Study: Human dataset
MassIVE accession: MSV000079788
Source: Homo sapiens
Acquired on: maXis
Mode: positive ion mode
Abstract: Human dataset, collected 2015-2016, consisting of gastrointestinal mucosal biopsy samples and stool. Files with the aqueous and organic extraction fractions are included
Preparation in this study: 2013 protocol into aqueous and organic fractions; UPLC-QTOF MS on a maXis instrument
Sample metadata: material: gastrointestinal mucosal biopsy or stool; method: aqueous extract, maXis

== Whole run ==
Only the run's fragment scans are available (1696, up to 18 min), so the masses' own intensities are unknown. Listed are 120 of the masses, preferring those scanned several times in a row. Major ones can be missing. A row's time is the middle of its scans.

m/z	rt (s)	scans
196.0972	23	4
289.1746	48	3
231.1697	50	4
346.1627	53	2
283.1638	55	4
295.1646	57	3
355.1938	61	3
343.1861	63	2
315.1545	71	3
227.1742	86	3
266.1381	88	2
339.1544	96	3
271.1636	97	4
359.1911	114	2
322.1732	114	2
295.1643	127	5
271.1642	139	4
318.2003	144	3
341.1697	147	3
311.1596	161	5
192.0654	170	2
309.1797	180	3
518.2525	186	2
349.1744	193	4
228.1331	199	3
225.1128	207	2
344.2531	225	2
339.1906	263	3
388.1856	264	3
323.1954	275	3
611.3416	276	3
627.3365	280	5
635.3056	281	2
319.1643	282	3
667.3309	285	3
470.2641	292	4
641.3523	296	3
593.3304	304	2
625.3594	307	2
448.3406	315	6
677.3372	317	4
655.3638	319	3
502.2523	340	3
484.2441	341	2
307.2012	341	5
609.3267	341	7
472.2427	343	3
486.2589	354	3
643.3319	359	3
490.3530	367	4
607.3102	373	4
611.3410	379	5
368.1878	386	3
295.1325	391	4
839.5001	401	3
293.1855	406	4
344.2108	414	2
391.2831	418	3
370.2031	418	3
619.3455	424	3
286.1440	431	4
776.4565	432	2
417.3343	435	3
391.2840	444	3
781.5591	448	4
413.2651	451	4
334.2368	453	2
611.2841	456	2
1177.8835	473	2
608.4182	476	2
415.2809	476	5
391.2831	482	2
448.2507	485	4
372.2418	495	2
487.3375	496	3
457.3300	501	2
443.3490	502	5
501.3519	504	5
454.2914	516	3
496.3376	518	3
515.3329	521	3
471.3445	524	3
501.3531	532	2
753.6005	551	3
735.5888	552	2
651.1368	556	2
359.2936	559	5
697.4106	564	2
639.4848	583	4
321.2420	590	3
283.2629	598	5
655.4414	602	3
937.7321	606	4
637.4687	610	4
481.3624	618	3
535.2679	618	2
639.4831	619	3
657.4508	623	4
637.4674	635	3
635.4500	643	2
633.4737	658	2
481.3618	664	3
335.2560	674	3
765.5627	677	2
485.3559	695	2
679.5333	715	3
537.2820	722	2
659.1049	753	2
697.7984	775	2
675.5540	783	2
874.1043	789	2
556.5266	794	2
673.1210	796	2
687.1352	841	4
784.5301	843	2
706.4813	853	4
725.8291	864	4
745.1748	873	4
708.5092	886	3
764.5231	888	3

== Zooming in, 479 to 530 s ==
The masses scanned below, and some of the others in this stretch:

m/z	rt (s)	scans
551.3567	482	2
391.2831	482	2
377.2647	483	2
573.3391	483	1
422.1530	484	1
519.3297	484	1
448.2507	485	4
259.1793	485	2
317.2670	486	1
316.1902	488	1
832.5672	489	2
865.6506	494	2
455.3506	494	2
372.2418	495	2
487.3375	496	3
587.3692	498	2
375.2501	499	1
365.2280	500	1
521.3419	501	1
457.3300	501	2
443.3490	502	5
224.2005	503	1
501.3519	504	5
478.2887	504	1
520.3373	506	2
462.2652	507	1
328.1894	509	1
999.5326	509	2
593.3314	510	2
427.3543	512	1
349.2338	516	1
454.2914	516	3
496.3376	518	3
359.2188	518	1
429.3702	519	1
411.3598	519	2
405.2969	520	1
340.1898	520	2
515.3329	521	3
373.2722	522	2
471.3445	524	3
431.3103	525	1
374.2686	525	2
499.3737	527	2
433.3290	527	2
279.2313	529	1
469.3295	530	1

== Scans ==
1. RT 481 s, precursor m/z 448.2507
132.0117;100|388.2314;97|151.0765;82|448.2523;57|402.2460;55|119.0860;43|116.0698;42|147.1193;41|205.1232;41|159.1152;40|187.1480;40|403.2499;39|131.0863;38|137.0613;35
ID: Tentative composition C25H38NO4S+. This scan alone may not settle the call. Estimated probability 0.81.
Peaks:
  448.2523: C25H38NO4S+ (precursor)
  402.2460: C24H36NO2S+ (loss of CH2O2)
  388.2314: C23H34NO2S+ (loss of C2H4O2)
  205.1232: C13H17O2+
  187.1480: C14H19+
  147.1193: C8H19S+
  132.0117: C4H6NO2S+
  131.0863: C10H11+
  119.0860: C9H11+
  116.0698: C5H10NO2+

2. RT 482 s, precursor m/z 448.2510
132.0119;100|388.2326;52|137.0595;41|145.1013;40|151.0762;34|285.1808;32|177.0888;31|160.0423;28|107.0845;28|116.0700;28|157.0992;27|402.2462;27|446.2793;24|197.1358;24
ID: Tentative composition C25H38NO4S+. This scan alone may not settle the call. Estimated probability 0.81.
Peaks:
  402.2462: C24H36NO2S+ (loss of CH2O2)
  388.2326: C23H34NO2S+ (loss of C2H4O2)
  197.1358: C12H21S+
  160.0423: C6H10NO2S+
  151.0762: C9H11O2+
  145.1013: C11H13+
  137.0595: C8H9O2+
  132.0119: C4H6NO2S+
  116.0700: C5H10NO2+
  107.0845: C8H11+

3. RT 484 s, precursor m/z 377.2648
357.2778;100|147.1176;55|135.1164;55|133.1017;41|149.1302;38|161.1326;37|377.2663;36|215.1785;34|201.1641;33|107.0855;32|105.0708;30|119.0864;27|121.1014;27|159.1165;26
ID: Tentative composition C23H37O4+. Estimated probability 0.79.
Peaks:
  377.2663: C23H37O4+ (precursor)
  215.1785: C16H23+
  201.1641: C15H21+
  161.1326: C12H17+
  159.1165: C12H15+
  147.1176: C11H15+
  135.1164: C10H15+
  133.1017: C10H13+
  121.1014: C9H13+
  119.0864: C9H11+
  107.0855: C8H11+
  105.0708: C8H9+

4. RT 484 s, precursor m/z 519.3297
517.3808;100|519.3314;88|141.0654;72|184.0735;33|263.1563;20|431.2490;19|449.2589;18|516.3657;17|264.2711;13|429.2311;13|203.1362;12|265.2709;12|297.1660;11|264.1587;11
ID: By mass alone: 141.0654 C6H9N2O2+. Formula: undetermined. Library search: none.

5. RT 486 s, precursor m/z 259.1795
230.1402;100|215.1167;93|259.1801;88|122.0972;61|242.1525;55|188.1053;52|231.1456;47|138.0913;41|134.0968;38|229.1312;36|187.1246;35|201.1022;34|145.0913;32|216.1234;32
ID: Ion formula C16H23N2O+; adduct and structure open. This scan alone may not settle the call.

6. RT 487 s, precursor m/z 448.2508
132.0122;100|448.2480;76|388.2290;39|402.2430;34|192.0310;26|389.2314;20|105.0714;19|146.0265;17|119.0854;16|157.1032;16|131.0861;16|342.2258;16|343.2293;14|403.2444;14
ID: Tentative composition C25H38NO4S+. This scan alone may not settle the call. Estimated probability 0.81.
Peaks:
  448.2480: C25H38NO4S+ (precursor)
  402.2430: C24H36NO2S+ (loss of CH2O2)
  388.2290: C23H34NO2S+ (loss of C2H4O2)
  343.2293: C19H35O3S+
  342.2258: C22H32NS+
  192.0310: C6H10NO4S+
  157.1032: C9H17S+
  146.0265: C5H8NO2S+
  132.0122: C4H6NO2S+
  131.0861: C10H11+
  119.0854: C9H11+

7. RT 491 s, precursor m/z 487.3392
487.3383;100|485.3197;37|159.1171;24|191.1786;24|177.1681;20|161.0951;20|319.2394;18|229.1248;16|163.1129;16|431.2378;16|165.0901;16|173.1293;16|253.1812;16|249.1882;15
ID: Tentative composition C30H47O5+. Much of the strong signal is not assigned to this ion.

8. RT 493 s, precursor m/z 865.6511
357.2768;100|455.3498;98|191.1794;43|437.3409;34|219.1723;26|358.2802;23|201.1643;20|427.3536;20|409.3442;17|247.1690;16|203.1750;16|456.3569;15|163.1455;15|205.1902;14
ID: Formula: undetermined. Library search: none.

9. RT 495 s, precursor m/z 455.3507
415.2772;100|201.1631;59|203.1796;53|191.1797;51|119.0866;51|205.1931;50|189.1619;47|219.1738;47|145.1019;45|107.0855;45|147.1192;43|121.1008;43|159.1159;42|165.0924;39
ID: Likely formula C30H46O3 ([M+H]+, ion C30H47O3+).

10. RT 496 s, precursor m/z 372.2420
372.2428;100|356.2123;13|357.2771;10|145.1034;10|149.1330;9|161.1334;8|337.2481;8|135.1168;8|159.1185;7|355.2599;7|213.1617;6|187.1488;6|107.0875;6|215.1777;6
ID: By mass alone: 149.1330 C11H17+, 135.1168 C10H15+. Formula: undetermined. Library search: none.

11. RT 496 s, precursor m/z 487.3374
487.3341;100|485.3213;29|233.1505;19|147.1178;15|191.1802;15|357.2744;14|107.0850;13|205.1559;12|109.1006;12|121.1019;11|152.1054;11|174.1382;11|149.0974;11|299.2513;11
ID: By mass alone: 121.1019 C9H13+, 109.1006 C8H13+, 107.0850 C8H11+. Formula: undetermined. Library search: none.

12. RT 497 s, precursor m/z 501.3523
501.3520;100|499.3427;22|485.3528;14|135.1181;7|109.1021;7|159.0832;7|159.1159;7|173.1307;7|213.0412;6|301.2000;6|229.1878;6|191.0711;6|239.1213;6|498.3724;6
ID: By mass alone: 159.1159 C12H15+, 109.1021 C8H13+. Formula: undetermined. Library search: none.

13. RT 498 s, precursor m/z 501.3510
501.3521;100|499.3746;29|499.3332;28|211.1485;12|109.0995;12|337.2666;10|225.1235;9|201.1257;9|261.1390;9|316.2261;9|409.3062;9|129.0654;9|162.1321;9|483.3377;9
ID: By mass alone: 129.0654 C5H9N2O2+. Formula: undetermined. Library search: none.

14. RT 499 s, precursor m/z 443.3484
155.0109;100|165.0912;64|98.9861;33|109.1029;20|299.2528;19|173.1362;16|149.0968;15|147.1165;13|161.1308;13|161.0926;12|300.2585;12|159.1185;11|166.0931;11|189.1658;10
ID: Ion formula C29H47O3+; adduct and structure open. This scan alone may not settle the call. Much of the strong signal is not assigned to this ion.

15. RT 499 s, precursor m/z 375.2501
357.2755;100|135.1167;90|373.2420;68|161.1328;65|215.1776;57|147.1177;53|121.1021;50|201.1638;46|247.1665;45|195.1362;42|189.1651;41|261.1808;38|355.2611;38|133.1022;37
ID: By mass alone: 161.1328 C12H17+, 147.1177 C11H15+, 135.1167 C10H15+. Formula: undetermined. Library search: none.

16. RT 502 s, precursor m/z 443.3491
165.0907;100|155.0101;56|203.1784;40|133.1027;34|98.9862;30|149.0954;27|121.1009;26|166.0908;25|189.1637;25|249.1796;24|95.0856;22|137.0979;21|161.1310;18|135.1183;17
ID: Tentative composition C29H47O3+.

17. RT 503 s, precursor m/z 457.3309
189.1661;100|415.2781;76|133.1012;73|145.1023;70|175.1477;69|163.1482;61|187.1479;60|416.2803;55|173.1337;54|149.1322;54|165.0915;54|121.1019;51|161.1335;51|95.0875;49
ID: Tentative composition C29H45O4+.

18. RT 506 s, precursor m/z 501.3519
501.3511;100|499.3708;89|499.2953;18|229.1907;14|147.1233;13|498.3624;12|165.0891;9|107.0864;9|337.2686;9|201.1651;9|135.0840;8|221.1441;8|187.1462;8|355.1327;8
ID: By mass alone: 147.1233 C5H15N4O+, 107.0864 C8H11+. Formula: undetermined. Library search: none.

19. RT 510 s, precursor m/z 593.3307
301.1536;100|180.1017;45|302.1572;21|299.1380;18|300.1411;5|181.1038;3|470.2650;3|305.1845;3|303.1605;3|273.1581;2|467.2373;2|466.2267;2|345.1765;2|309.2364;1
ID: Likely formula C33H44N4O6 ([M+H]+, ion C33H45N4O6+). Estimated probability 0.98. Class: Tetrapyrroles and derivatives.
Chance of each structure for C33H44N4O6 [M+H]+:
  Urobilinogen, CCC1=C(C)C(Cc2[nH]c(Cc3[nH]c(CC4NC(=O)C(C)=C4CC)c(C)c3CCC(=O)O)c(CCC(=O)O)c2C)NC1=O: 0.45
  something else: 0.55
Peaks:
  301.1536: C17H21N2O3+
  299.1380: C17H19N2O3+
  180.1017: C10H14NO2+

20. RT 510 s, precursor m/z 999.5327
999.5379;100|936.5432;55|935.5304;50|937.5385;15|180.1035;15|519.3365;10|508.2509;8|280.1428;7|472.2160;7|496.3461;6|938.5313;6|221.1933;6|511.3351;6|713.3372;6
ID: Likely formula C51H76N8O9S ([M+Na]+, ion C51H76N8NaO9S+). Estimated probability 0.75.
Chance of each structure for C51H76N8O9S [M+Na]+:
  CCC(C)C1N=C(O)C(Cc2ccccc2)N=C(O)C(CC(C)C)N=C(O)C2CCCN2C(=O)C(Cc2ccccc2)N=C(O)C(C(C)C)N=C(O)C(CC(C)C)N=C(O)C(CC[S+](C)[O-])N=C1O: 0.31
  Cyclolinopeptide E, CCC(C)C1NC(=O)C(Cc2ccccc2)NC(=O)C(C(C)CC)NC(=O)C2CCCN2C(=O)C(Cc2ccccc2)NC(=O)C(C(C)C)NC(=O)C(C(C)CC)NC(=O)C(CC[S+](C)[O-])NC1=O: 0.10
  something else: 0.59
Peaks:
  999.5379: C51H76N8NaO9S+ (precursor)
  938.5313: C50H73N7NaO9+ (loss of CH3NS)

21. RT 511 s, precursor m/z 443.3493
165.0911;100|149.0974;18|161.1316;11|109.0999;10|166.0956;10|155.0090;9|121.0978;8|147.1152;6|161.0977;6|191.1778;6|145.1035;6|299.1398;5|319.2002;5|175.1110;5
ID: Tentative composition C29H47O3+. Estimated probability 0.83. Class: Prenol lipids.
Chance of each structure for C29H48O4 [M+H-H2O]+:
  13'-carboxy-alpha-tocopherol, Cc1c(C)c2c(c(C)c1O)CCC(C)(CCCC(C)CCCC(C)CCCC(C)C(=O)O)O2: 0.14
  something else: 0.86
Peaks:
  191.1778: C14H23+
  175.1110: C12H15O+
  165.0911: C10H13O2+
  161.1316: C12H17+
  109.0999: C8H13+

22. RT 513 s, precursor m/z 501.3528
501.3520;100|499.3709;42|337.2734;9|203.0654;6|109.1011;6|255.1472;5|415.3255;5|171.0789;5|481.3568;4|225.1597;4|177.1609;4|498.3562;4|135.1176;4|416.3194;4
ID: By mass alone: 135.1176 C10H15+, 109.1011 C8H13+. Formula: undetermined. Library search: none.

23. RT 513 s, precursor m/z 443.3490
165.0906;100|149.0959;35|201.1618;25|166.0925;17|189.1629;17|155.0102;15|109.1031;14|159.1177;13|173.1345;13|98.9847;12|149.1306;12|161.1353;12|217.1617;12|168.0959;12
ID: Tentative composition C29H47O3+. Estimated probability 0.83.
Peaks:
  189.1629: C14H21+
  165.0906: C10H13O2+
  159.1177: C12H15+
  149.0959: C10H13O+

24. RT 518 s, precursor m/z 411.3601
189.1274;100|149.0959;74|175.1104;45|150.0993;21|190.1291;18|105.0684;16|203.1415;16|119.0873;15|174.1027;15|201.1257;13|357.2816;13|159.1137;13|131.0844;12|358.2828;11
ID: Tentative composition C29H47O+. Estimated probability 0.57.
Peaks:
  203.1415: C14H19O+
  201.1257: C14H17O+
  189.1274: C13H17O+
  175.1104: C12H15O+
  174.1027: C12H14O+•
  149.0959: C10H13O+
  131.0844: C10H11+

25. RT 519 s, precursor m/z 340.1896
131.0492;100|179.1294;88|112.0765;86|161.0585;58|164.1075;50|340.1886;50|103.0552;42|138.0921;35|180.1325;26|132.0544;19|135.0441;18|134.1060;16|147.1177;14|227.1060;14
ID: Ion formula C21H26NO3+; adduct and structure open. Estimated probability 1.00. Class: Benzodioxoles.
Peaks:
  340.1886: C21H26NO3+ (precursor)
  227.1060: C15H15O2+
  179.1294: C11H17NO+•
  164.1075: C10H14NO+
  161.0585: C10H9O2+
  147.1177: C11H15+
  138.0921: C8H12NO+
  135.0441: C8H7O2+
  131.0492: C9H7O+
  112.0765: C6H10NO+
  103.0552: C8H7+

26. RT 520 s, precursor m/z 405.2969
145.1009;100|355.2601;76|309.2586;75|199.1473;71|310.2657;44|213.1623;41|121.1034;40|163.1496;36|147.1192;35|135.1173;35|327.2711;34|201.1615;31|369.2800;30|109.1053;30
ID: Ion formula C25H41O4+; adduct and structure open. Estimated probability 0.91. Class: Steroids and steroid derivatives.
Peaks:
  369.2800: C25H37O2+ (loss of 2 H2O)
  355.2601: C24H35O2+
  310.2657: C23H34+•
  309.2586: C23H33+
  213.1623: C16H21+
  199.1473: C15H19+
  145.1009: C11H13+
  135.1173: C10H15+

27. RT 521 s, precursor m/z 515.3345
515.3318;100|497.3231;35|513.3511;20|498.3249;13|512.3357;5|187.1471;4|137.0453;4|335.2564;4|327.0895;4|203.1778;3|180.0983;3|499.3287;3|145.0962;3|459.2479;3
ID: Tentative composition C29H48NaO6+. This scan alone may not settle the call. Estimated probability 0.86.
Peaks:
  515.3318: C29H48NaO6+ (precursor)
  497.3231: C29H46NaO5+ (loss of H2O)
  187.1471: C14H19+
  137.0453: C4H9O5+

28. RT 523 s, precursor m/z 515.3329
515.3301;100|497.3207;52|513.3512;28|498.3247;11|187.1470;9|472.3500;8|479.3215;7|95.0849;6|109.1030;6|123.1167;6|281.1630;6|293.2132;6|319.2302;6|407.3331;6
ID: Tentative composition C29H48NaO6+. This scan alone may not settle the call.

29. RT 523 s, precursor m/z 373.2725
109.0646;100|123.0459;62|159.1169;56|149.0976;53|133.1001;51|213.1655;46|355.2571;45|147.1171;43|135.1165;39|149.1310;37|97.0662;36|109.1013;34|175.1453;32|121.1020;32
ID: Ion formula C24H37O3+; adduct and structure open.

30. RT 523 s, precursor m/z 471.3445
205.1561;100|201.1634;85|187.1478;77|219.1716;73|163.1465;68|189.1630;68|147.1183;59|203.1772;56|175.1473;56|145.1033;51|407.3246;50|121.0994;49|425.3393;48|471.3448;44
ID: Ion formula C30H47O4+; adduct and structure open. This scan alone may not settle the call.

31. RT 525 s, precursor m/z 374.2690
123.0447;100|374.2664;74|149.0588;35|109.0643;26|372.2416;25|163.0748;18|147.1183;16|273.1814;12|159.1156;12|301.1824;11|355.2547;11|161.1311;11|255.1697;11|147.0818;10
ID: Tentative composition C23H36NO3+. Estimated probability 0.57.
Peaks:
  374.2664: C23H36NO3+ (precursor)
  163.0748: C10H11O2+
  161.1311: C12H17+
  159.1156: C12H15+
  149.0588: C9H9O2+
  123.0447: C7H7O2+
  109.0643: C7H9O+

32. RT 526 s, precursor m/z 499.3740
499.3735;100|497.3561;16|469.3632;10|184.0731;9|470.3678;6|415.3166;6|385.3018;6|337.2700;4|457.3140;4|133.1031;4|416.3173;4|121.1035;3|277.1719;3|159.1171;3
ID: Mass differences fit CH2O to 469.3632. By mass alone: 159.1171 C12H15+. Formula: undetermined. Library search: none.

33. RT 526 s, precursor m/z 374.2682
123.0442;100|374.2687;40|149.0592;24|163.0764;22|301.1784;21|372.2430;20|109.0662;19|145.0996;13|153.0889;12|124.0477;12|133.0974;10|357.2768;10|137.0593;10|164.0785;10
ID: Ion formula C23H36NO3+; adduct and structure open. Estimated probability 0.93.
Peaks:
  374.2687: C23H36NO3+ (precursor)
  301.1784: C19H25O3+ (loss of C4H11N)
  149.0592: C9H9O2+
  137.0593: C8H9O2+
  123.0442: C7H7O2+

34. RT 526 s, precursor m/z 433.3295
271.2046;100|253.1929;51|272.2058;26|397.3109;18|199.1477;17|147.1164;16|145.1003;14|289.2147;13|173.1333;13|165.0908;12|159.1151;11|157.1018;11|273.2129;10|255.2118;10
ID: Likely formula C27H44O4 ([M+H]+, ion C27H45O4+). Estimated probability 0.89.
Chance of each structure for C27H44O4 [M+H]+:
  Gitogenin, CC1CCC2(OC1)OC1CC3C4CCC5CC(O)C(O)CC5(C)C4CCC3(C)C1C2C: 0.10
  5beta-spirostan-1beta,3alpha-diol, CC1CCC2(OC1)OC1CC3C4CCC5CC(O)CC(O)C5(C)C4CCC3(C)C1C2C: 0.09
  Rockogenin, CC1CCC2(OC1)OC1CC3C4CCC5CC(O)CCC5(C)C4CC(O)C3(C)C1C2C: 0.08
  Chlorogenin, CC1CCC2(OC1)OC1CC3C4CC(O)C5CC(O)CCC5(C)C4CCC3(C)C1C2C: 0.04
  something else: 0.69
Peaks:
  397.3109: C27H41O2+ (loss of 2 H2O)
  289.2147: C19H29O2+
  271.2046: C19H27O+
  255.2118: C19H27+
  199.1477: C15H19+
  173.1333: C13H17+
  165.0908: C10H13O2+
  157.1018: C12H13+
  147.1164: C11H15+
  145.1003: C11H13+

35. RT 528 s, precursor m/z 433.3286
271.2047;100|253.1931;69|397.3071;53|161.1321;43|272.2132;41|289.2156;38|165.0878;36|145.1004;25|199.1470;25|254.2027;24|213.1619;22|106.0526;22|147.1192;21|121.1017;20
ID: Ion formula C27H45O4+; adduct and structure open. Estimated probability 0.99.
Chance of each structure for C27H44O4 [M+H]+:
  Gitogenin, CC1CCC2(OC1)OC1CC3C4CCC5CC(O)C(O)CC5(C)C4CCC3(C)C1C2C: 0.10
  5beta-spirostan-1beta,3alpha-diol, CC1CCC2(OC1)OC1CC3C4CCC5CC(O)CC(O)C5(C)C4CCC3(C)C1C2C: 0.09
  Chlorogenin, CC1CCC2(OC1)OC1CC3C4CC(O)C5CC(O)CCC5(C)C4CCC3(C)C1C2C: 0.08
  Rockogenin, CC1CCC2(OC1)OC1CC3C4CCC5CC(O)CCC5(C)C4CC(O)C3(C)C1C2C: 0.08
  CC1CCC2(OC1)OC1CC3C4CCC5CC(O)CCC5(C)C4C(O)CC3(C)C1C2C: 0.05
  something else: 0.60
Peaks:
  397.3071: C27H41O2+ (loss of 2 H2O)
  289.2156: C19H29O2+
  272.2132: C19H28O+•
  271.2047: C19H27O+
  254.2027: C19H26+•
  213.1619: C16H21+
  199.1470: C15H19+
  161.1321: C12H17+
  145.1004: C11H13+
  121.1017: C9H13+

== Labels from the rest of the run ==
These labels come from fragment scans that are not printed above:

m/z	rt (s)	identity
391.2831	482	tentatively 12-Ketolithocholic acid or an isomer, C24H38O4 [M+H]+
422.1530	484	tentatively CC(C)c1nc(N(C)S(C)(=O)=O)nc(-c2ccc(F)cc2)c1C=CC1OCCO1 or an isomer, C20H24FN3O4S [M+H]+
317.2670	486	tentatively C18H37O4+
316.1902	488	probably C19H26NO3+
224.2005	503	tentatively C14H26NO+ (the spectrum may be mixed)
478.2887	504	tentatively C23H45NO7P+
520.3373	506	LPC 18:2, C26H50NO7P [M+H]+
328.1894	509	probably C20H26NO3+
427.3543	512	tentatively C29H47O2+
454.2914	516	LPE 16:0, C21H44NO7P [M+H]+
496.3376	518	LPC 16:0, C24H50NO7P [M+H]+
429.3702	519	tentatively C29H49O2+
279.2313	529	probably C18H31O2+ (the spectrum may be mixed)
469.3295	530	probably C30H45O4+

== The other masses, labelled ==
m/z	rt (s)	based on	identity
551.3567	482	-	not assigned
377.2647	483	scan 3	tentatively C23H37O4+
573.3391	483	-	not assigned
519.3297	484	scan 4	not assigned
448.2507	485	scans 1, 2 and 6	tentatively C25H38NO4S+
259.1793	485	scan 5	probably C16H23N2O+
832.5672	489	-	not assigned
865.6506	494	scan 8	not assigned
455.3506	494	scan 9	probably C30H46O3 [M+H]+
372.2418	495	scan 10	not assigned
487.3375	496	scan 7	tentatively C30H47O5+ (the spectrum may be mixed)
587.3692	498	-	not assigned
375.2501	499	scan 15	not assigned
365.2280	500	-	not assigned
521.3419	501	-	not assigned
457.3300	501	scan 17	tentatively C29H45O4+
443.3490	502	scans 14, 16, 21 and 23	probably C29H47O3+ (the spectrum may be mixed)
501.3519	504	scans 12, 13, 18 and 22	not assigned
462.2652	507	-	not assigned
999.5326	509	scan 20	probably C51H76N8O9S [M+Na]+
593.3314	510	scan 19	probably C33H44N4O6 [M+H]+
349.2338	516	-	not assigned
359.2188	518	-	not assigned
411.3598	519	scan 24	tentatively C29H47O+
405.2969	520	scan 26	C25H41O4+
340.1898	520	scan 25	C21H26NO3+
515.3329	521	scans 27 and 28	tentatively C29H48NaO6+
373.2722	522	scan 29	probably C24H37O3+
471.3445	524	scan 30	probably C30H47O4+
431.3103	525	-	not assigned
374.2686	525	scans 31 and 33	tentatively C23H36NO3+
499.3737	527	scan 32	not assigned
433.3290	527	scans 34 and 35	probably C27H44O4 [M+H]+